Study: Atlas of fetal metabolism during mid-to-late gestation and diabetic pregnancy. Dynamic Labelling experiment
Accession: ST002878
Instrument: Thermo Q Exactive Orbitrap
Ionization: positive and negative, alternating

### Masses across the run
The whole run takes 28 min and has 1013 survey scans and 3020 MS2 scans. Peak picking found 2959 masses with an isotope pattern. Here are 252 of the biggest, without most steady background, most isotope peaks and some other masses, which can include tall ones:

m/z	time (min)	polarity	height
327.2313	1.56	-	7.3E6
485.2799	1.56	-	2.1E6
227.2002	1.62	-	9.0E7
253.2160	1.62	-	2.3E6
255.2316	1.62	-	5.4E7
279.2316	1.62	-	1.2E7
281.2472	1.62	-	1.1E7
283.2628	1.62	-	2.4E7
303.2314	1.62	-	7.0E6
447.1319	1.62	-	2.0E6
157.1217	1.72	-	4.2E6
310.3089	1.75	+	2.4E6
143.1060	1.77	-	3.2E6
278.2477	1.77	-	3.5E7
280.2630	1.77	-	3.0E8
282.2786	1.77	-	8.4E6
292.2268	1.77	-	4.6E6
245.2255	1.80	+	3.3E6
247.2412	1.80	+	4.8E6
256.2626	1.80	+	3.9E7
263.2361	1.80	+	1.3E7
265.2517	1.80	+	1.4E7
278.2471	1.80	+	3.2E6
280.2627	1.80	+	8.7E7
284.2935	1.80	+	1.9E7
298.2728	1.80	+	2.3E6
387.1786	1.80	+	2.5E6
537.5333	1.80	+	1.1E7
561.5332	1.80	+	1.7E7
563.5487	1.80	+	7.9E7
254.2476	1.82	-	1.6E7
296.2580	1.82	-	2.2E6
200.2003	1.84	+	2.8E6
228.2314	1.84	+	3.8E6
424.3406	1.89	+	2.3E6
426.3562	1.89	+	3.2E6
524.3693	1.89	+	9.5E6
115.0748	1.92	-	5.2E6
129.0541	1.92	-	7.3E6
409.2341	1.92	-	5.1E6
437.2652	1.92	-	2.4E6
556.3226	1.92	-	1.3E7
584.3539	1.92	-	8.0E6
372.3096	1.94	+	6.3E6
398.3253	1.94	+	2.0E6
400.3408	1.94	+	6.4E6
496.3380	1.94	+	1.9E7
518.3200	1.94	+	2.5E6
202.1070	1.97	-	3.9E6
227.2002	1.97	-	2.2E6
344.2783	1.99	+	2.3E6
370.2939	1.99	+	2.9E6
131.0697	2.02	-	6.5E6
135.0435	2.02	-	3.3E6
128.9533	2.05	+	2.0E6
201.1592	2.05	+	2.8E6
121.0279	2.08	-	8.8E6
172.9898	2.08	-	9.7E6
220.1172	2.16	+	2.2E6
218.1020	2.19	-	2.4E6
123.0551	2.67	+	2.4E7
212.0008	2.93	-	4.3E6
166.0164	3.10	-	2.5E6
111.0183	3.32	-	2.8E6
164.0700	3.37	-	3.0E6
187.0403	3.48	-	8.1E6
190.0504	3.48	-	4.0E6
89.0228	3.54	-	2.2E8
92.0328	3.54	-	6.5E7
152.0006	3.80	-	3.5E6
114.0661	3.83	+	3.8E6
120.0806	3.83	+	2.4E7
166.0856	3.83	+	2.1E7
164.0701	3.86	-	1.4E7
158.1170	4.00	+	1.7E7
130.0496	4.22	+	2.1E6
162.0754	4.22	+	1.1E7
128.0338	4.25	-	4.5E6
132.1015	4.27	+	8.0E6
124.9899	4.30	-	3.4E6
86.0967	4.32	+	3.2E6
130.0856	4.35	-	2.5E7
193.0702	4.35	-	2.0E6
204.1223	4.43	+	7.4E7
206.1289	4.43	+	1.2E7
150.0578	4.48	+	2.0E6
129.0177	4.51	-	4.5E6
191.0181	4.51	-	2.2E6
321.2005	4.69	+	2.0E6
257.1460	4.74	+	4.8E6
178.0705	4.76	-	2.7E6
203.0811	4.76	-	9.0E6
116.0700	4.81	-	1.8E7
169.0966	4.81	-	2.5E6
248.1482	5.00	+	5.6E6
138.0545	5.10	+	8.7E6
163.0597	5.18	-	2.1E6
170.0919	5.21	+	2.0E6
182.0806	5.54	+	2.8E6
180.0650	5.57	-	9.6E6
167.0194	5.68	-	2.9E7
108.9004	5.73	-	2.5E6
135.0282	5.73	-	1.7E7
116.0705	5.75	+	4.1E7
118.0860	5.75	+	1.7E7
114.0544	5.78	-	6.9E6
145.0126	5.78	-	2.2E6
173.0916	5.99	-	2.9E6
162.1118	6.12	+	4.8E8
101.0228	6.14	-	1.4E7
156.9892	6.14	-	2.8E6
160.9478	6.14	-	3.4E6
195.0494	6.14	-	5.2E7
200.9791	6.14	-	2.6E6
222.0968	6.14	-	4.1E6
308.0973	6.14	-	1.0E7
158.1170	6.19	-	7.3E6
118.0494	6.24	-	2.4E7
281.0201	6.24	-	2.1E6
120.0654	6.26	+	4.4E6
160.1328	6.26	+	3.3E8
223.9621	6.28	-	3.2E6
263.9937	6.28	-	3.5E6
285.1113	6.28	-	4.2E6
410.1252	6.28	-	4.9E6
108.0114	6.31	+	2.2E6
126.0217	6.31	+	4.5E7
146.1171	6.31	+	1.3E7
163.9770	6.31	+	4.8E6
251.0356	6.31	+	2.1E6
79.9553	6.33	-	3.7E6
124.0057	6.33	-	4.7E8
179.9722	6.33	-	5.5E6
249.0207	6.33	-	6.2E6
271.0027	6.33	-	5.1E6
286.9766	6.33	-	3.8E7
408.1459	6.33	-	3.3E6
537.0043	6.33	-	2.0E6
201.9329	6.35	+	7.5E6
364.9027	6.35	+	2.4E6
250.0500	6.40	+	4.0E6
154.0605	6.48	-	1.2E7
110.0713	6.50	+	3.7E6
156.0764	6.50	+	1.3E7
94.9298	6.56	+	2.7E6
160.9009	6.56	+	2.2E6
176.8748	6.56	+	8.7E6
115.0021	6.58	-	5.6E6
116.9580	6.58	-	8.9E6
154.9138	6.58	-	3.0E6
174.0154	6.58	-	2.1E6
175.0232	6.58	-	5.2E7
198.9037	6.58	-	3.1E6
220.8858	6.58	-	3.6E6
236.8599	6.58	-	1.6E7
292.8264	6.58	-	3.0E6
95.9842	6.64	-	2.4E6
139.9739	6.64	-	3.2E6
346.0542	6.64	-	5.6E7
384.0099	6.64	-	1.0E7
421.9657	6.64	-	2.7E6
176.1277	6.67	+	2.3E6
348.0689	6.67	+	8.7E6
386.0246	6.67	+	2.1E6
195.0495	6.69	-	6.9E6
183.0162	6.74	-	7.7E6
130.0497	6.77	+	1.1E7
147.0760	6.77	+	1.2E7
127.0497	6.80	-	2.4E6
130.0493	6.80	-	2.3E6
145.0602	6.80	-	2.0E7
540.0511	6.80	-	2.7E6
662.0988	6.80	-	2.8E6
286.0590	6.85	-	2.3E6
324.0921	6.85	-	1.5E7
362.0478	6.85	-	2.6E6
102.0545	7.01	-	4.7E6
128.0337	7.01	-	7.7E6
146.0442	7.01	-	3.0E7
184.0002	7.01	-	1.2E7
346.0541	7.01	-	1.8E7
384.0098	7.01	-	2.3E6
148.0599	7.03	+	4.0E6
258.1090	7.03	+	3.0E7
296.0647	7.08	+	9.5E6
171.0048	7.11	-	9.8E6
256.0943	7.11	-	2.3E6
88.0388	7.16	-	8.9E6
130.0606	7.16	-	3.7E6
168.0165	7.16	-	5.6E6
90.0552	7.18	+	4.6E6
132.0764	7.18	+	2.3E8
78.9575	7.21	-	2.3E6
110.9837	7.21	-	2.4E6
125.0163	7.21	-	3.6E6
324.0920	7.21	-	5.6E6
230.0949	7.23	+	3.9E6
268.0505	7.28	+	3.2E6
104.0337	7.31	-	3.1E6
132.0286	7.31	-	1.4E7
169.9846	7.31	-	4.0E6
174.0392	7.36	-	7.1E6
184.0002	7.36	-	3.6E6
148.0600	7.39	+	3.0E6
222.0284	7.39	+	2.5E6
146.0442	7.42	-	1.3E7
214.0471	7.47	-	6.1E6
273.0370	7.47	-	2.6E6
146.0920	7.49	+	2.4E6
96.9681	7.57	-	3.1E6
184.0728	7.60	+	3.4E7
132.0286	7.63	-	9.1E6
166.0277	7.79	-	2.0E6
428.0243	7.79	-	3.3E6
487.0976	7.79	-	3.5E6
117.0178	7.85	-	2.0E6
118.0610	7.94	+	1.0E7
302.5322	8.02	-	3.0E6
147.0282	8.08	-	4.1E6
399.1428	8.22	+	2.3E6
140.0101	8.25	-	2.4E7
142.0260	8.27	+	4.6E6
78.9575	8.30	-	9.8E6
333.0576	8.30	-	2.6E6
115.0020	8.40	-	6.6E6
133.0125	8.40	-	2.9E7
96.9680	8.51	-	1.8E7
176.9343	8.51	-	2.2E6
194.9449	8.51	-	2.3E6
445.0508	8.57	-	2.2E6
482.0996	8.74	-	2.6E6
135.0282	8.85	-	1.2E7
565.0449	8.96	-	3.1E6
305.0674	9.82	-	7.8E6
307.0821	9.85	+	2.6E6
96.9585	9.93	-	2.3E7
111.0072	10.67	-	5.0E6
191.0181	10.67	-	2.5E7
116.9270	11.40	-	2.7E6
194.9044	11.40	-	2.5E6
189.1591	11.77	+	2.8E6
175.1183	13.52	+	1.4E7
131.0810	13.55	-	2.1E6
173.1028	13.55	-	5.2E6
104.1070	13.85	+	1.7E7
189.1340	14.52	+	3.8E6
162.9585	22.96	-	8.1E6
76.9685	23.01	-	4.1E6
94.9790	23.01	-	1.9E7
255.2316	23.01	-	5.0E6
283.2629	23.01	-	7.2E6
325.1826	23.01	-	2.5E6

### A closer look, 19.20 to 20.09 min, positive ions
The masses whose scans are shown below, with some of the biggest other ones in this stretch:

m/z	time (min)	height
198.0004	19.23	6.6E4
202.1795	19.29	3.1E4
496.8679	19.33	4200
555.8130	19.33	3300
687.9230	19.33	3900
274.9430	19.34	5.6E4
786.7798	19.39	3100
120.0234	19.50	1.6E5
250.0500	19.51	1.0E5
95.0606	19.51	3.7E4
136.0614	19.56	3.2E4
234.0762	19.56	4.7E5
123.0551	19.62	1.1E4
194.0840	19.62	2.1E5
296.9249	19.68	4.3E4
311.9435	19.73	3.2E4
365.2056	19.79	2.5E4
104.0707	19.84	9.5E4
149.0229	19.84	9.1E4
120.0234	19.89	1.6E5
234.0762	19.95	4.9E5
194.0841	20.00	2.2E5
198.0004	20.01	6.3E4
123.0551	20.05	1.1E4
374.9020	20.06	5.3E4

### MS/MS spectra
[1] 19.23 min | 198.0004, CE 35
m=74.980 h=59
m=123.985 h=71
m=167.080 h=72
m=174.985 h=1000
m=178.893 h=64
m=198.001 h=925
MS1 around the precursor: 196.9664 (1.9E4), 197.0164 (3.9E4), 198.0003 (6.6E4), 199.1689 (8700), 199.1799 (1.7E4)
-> Reads as inorganic or metal-containing ion. Confidence 0.65.

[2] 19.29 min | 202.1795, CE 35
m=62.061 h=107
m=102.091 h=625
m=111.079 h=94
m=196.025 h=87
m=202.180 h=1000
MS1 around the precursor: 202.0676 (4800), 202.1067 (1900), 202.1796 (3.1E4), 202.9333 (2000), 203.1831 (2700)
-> Likely 4-Hydroxy-1-(2-hydroxyethyl)-2,2,6,6-tetramethylpiperidine, CC1(C)CC(O)CC(C)(C)N1CCO (C11H23NO2, [M+H]+). Confidence 0.77.
Candidates for C11H23NO2 [M+H]+, with the chance of each: 4-Hydroxy-1-(2-hydroxyethyl)-2,2,6,6-tetramethylpiperidine, CC1(C)CC(O)CC(C)(C)N1CCO, p=0.77; other, p=0.23
Assigned peaks: 202.180 precursor; 102.091 C5H12NO+; 62.061 C2H8NO+

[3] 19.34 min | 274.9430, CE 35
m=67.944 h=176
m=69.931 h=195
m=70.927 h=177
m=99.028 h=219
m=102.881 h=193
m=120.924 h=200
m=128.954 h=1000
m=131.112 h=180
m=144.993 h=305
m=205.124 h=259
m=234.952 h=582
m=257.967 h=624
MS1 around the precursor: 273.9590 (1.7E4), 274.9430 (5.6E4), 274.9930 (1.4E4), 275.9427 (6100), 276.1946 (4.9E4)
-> Reads as inorganic or metal-containing ion. Confidence 0.65.

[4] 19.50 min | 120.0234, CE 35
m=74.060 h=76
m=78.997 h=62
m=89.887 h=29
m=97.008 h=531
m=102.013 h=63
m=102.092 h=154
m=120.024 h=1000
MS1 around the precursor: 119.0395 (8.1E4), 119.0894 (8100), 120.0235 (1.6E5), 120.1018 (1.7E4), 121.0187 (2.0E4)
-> Losses from the precursor: H2O to 102.013. No confident formula. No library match.

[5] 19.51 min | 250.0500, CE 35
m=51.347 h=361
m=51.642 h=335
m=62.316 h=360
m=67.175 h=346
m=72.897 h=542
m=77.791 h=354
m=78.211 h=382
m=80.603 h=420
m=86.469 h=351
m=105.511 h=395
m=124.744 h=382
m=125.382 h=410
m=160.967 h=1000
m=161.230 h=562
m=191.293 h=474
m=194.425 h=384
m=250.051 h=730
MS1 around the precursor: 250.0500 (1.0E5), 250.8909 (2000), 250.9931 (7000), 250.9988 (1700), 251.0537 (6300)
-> The ion is C7H17KNO4S+. This ion alone may not settle the call. Much of the strong signal is not assigned to this ion.

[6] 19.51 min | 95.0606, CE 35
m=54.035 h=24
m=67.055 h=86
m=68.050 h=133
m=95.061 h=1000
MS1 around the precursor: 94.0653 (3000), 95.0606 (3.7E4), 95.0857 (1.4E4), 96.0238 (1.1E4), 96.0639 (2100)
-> C5H7N2+; most likely C5H6N2 as [M+H]+. No structure assigned. Confidence 0.75.
Candidates for C5H6N2 [M+H]+, with the chance of each: 2-methylpyrazine, Cc1cnccn1, p=0.18; 1-Vinylimidazole, C=Cn1ccnc1, p=0.07; other, p=0.75
Assigned peaks: 95.061 precursor; 68.050 C4H6N+; 54.035 C3H4N+

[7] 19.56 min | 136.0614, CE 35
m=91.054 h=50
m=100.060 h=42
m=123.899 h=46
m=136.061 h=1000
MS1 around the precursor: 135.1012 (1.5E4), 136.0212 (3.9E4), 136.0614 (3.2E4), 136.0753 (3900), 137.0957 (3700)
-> Best ion formula, uncertain: C5H6N5+. The spectrum may be mixed.

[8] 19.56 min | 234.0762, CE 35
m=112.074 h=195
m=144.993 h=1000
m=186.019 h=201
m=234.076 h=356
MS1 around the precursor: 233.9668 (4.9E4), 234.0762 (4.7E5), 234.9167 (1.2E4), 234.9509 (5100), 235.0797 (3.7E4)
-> Tentatively C[N+](C)(CCO)CCCS(=O)(=O)[O-] (C7H17NO4S, [M+Na]+). Confidence 0.53. Likely class: Organic sulfonic acids and derivatives.
Candidates for C7H17NO4S [M+Na]+, with the chance of each: C[N+](C)(CCO)CCCS(=O)(=O)[O-], p=0.53; other, p=0.47
Assigned peaks: 234.076 precursor; 144.993 C3H6NaO3S+; 112.074 C4H11NNaO+

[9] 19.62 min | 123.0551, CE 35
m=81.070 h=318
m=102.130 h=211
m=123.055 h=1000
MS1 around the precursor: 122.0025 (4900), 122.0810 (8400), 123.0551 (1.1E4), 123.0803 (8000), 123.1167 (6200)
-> The ion is C6H7N2O+. This scan alone may not settle the call. The spectrum may be mixed.

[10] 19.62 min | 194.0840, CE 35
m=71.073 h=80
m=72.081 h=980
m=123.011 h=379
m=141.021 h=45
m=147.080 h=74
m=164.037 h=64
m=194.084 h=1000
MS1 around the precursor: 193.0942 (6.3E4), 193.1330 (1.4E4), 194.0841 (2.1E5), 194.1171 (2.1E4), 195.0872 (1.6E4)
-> Best ion formula, uncertain: C7H16NO3S+. Confidence 0.77.
Assigned peaks: 194.084 precursor; 164.037 C5H10NO3S+; 123.011 C3H7O3S+; 72.081 C4H10N+

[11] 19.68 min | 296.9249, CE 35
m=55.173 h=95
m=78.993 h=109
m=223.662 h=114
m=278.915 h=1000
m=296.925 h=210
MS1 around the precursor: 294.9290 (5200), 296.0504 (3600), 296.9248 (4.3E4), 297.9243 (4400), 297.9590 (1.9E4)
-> Best ion formula, uncertain: C5H7NaO7PS2+. This scan alone may not settle the call. Confidence 0.70.
Assigned peaks: 296.925 precursor; 278.915 C5H5NaO6PS2+

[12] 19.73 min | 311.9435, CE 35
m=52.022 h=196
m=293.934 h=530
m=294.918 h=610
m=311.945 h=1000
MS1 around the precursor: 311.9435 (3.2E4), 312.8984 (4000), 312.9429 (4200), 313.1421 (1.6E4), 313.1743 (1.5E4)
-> Reads as inorganic or metal-containing ion. This scan alone may not settle the call. Confidence 0.78.

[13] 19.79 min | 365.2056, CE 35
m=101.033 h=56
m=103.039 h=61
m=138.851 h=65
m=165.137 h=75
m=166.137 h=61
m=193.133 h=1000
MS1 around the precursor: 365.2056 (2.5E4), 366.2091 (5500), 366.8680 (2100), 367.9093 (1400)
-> Fragments with one fitting formula: 103.039 C4H7O3+. Tentative formulas, best first: C19H29N2O5+ 0.17. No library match.

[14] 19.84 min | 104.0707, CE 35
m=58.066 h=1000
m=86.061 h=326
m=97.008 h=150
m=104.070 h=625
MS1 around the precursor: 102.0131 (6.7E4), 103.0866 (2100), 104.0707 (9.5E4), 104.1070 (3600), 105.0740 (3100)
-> Best ion formula, uncertain: C4H10NO2+. Confidence 0.88.
Candidates for C4H9NO2 [M+H]+, with the chance of each: 2-(dimethylamino)-2-hydroxyacetaldehyde, CN(C)C(O)C=O, p=0.23; Dimethylglycine, CN(C)CC(=O)O, p=0.08; other, p=0.69
Assigned peaks: 104.070 precursor; 86.061 C4H8NO+; 58.066 C3H8N+

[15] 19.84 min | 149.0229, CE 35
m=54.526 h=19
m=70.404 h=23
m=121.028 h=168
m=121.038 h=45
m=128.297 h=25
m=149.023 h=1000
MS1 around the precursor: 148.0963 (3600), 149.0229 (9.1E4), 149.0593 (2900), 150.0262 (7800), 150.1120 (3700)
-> The ion is C8H5O3+. Confidence 1.00.
Assigned peaks: 149.023 precursor; 121.028 C7H5O2+

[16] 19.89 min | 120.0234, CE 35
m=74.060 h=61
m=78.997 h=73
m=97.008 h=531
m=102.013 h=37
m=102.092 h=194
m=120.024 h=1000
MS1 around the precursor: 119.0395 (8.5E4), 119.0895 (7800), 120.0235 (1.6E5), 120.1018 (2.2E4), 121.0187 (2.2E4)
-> No confident formula. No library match.

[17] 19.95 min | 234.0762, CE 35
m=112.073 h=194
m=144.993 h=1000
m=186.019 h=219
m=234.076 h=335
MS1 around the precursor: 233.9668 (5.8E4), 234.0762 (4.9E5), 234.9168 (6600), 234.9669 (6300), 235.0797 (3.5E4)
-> Tentatively C[N+](C)(CCO)CCCS(=O)(=O)[O-] (C7H17NO4S, [M+Na]+). Confidence 0.53.
Candidates for C7H17NO4S [M+Na]+, with the chance of each: C[N+](C)(CCO)CCCS(=O)(=O)[O-], p=0.53; other, p=0.47
Assigned peaks: 234.076 precursor; 144.993 C3H6NaO3S+; 112.073 C4H11NNaO+

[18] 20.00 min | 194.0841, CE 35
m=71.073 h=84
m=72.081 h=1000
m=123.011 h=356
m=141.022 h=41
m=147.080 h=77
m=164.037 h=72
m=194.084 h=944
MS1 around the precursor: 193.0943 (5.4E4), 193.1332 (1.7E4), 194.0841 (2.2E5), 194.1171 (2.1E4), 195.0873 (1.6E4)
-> Best ion formula, uncertain: C7H16NO3S+. Confidence 0.77.
Assigned peaks: 194.084 precursor; 164.037 C5H10NO3S+; 123.011 C3H7O3S+; 72.081 C4H10N+

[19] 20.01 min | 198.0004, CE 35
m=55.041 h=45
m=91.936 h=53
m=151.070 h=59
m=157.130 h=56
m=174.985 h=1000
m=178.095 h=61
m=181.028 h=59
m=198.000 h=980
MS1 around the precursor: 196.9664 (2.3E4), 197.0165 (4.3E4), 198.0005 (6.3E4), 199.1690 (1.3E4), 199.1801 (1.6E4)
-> Reads as inorganic or metal-containing ion. This scan alone may not settle the call. Confidence 0.78.

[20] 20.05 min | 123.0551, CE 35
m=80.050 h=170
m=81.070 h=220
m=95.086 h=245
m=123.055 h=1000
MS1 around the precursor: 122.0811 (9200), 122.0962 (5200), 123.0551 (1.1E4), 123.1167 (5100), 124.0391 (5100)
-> The ion is C6H7N2O+. This scan alone may not settle the call. The spectrum may be mixed.

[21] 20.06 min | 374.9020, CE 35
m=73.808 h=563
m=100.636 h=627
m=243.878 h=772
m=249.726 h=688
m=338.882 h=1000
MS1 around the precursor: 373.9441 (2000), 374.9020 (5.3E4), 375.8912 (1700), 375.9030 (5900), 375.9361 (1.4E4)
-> Reads as inorganic or metal-containing ion. This scan alone may not settle the call. Confidence 0.78.

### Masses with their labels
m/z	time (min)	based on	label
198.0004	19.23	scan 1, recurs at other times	probably an inorganic or metal-containing ion (perhaps background, or a peak's tail)
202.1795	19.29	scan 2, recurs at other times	likely 4-Hydroxy-1-(2-hydroxyethyl)-2,2,6,6-tetramethylpiperidine, C11H23NO2 [M+H]+, usually a lab contaminant (perhaps background, or a peak's tail)
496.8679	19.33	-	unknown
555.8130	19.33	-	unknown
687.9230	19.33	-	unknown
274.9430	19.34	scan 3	probably an inorganic or metal-containing ion
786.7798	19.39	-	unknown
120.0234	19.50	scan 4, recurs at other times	unknown (perhaps background, or a peak's tail)
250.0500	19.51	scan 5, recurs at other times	probably C7H17KNO4S+ (the spectrum may be mixed) (perhaps background, or a peak's tail)
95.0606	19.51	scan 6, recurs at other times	probably C5H6N2 [M+H]+ (perhaps background, or a peak's tail)
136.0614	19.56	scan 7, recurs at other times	tentatively C5H6N5+ (the spectrum may be mixed) (perhaps background, or a peak's tail)
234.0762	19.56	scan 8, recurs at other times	tentatively C[N+](C)(CCO)CCCS(=O)(=O)[O-], C7H17NO4S [M+Na]+, usually a lab contaminant (perhaps background, or a peak's tail)
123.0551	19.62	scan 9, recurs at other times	probably C6H7N2O+ (the spectrum may be mixed) (perhaps background, or a peak's tail)
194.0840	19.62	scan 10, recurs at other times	tentatively C7H16NO3S+ (perhaps background, or a peak's tail)
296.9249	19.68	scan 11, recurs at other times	tentatively C5H7NaO7PS2+ (perhaps background, or a peak's tail)
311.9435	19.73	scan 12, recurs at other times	probably an inorganic or metal-containing ion (perhaps background, or a peak's tail)
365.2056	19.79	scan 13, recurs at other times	unknown (perhaps background, or a peak's tail)
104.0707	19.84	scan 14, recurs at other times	tentatively C4H10NO2+ (perhaps background, or a peak's tail)
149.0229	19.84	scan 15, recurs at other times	C8H5O3+ (perhaps background, or a peak's tail)
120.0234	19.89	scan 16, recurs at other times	unknown (perhaps background, or a peak's tail)
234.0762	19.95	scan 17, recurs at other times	tentatively C[N+](C)(CCO)CCCS(=O)(=O)[O-], C7H17NO4S [M+Na]+, usually a lab contaminant (perhaps background, or a peak's tail)
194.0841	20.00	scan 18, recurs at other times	tentatively C7H16NO3S+ (perhaps background, or a peak's tail)
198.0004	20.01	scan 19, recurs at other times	probably an inorganic or metal-containing ion (perhaps background, or a peak's tail)
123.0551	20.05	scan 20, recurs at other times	probably C6H7N2O+ (the spectrum may be mixed) (perhaps background, or a peak's tail)
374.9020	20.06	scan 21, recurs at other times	probably an inorganic or metal-containing ion (perhaps background, or a peak's tail)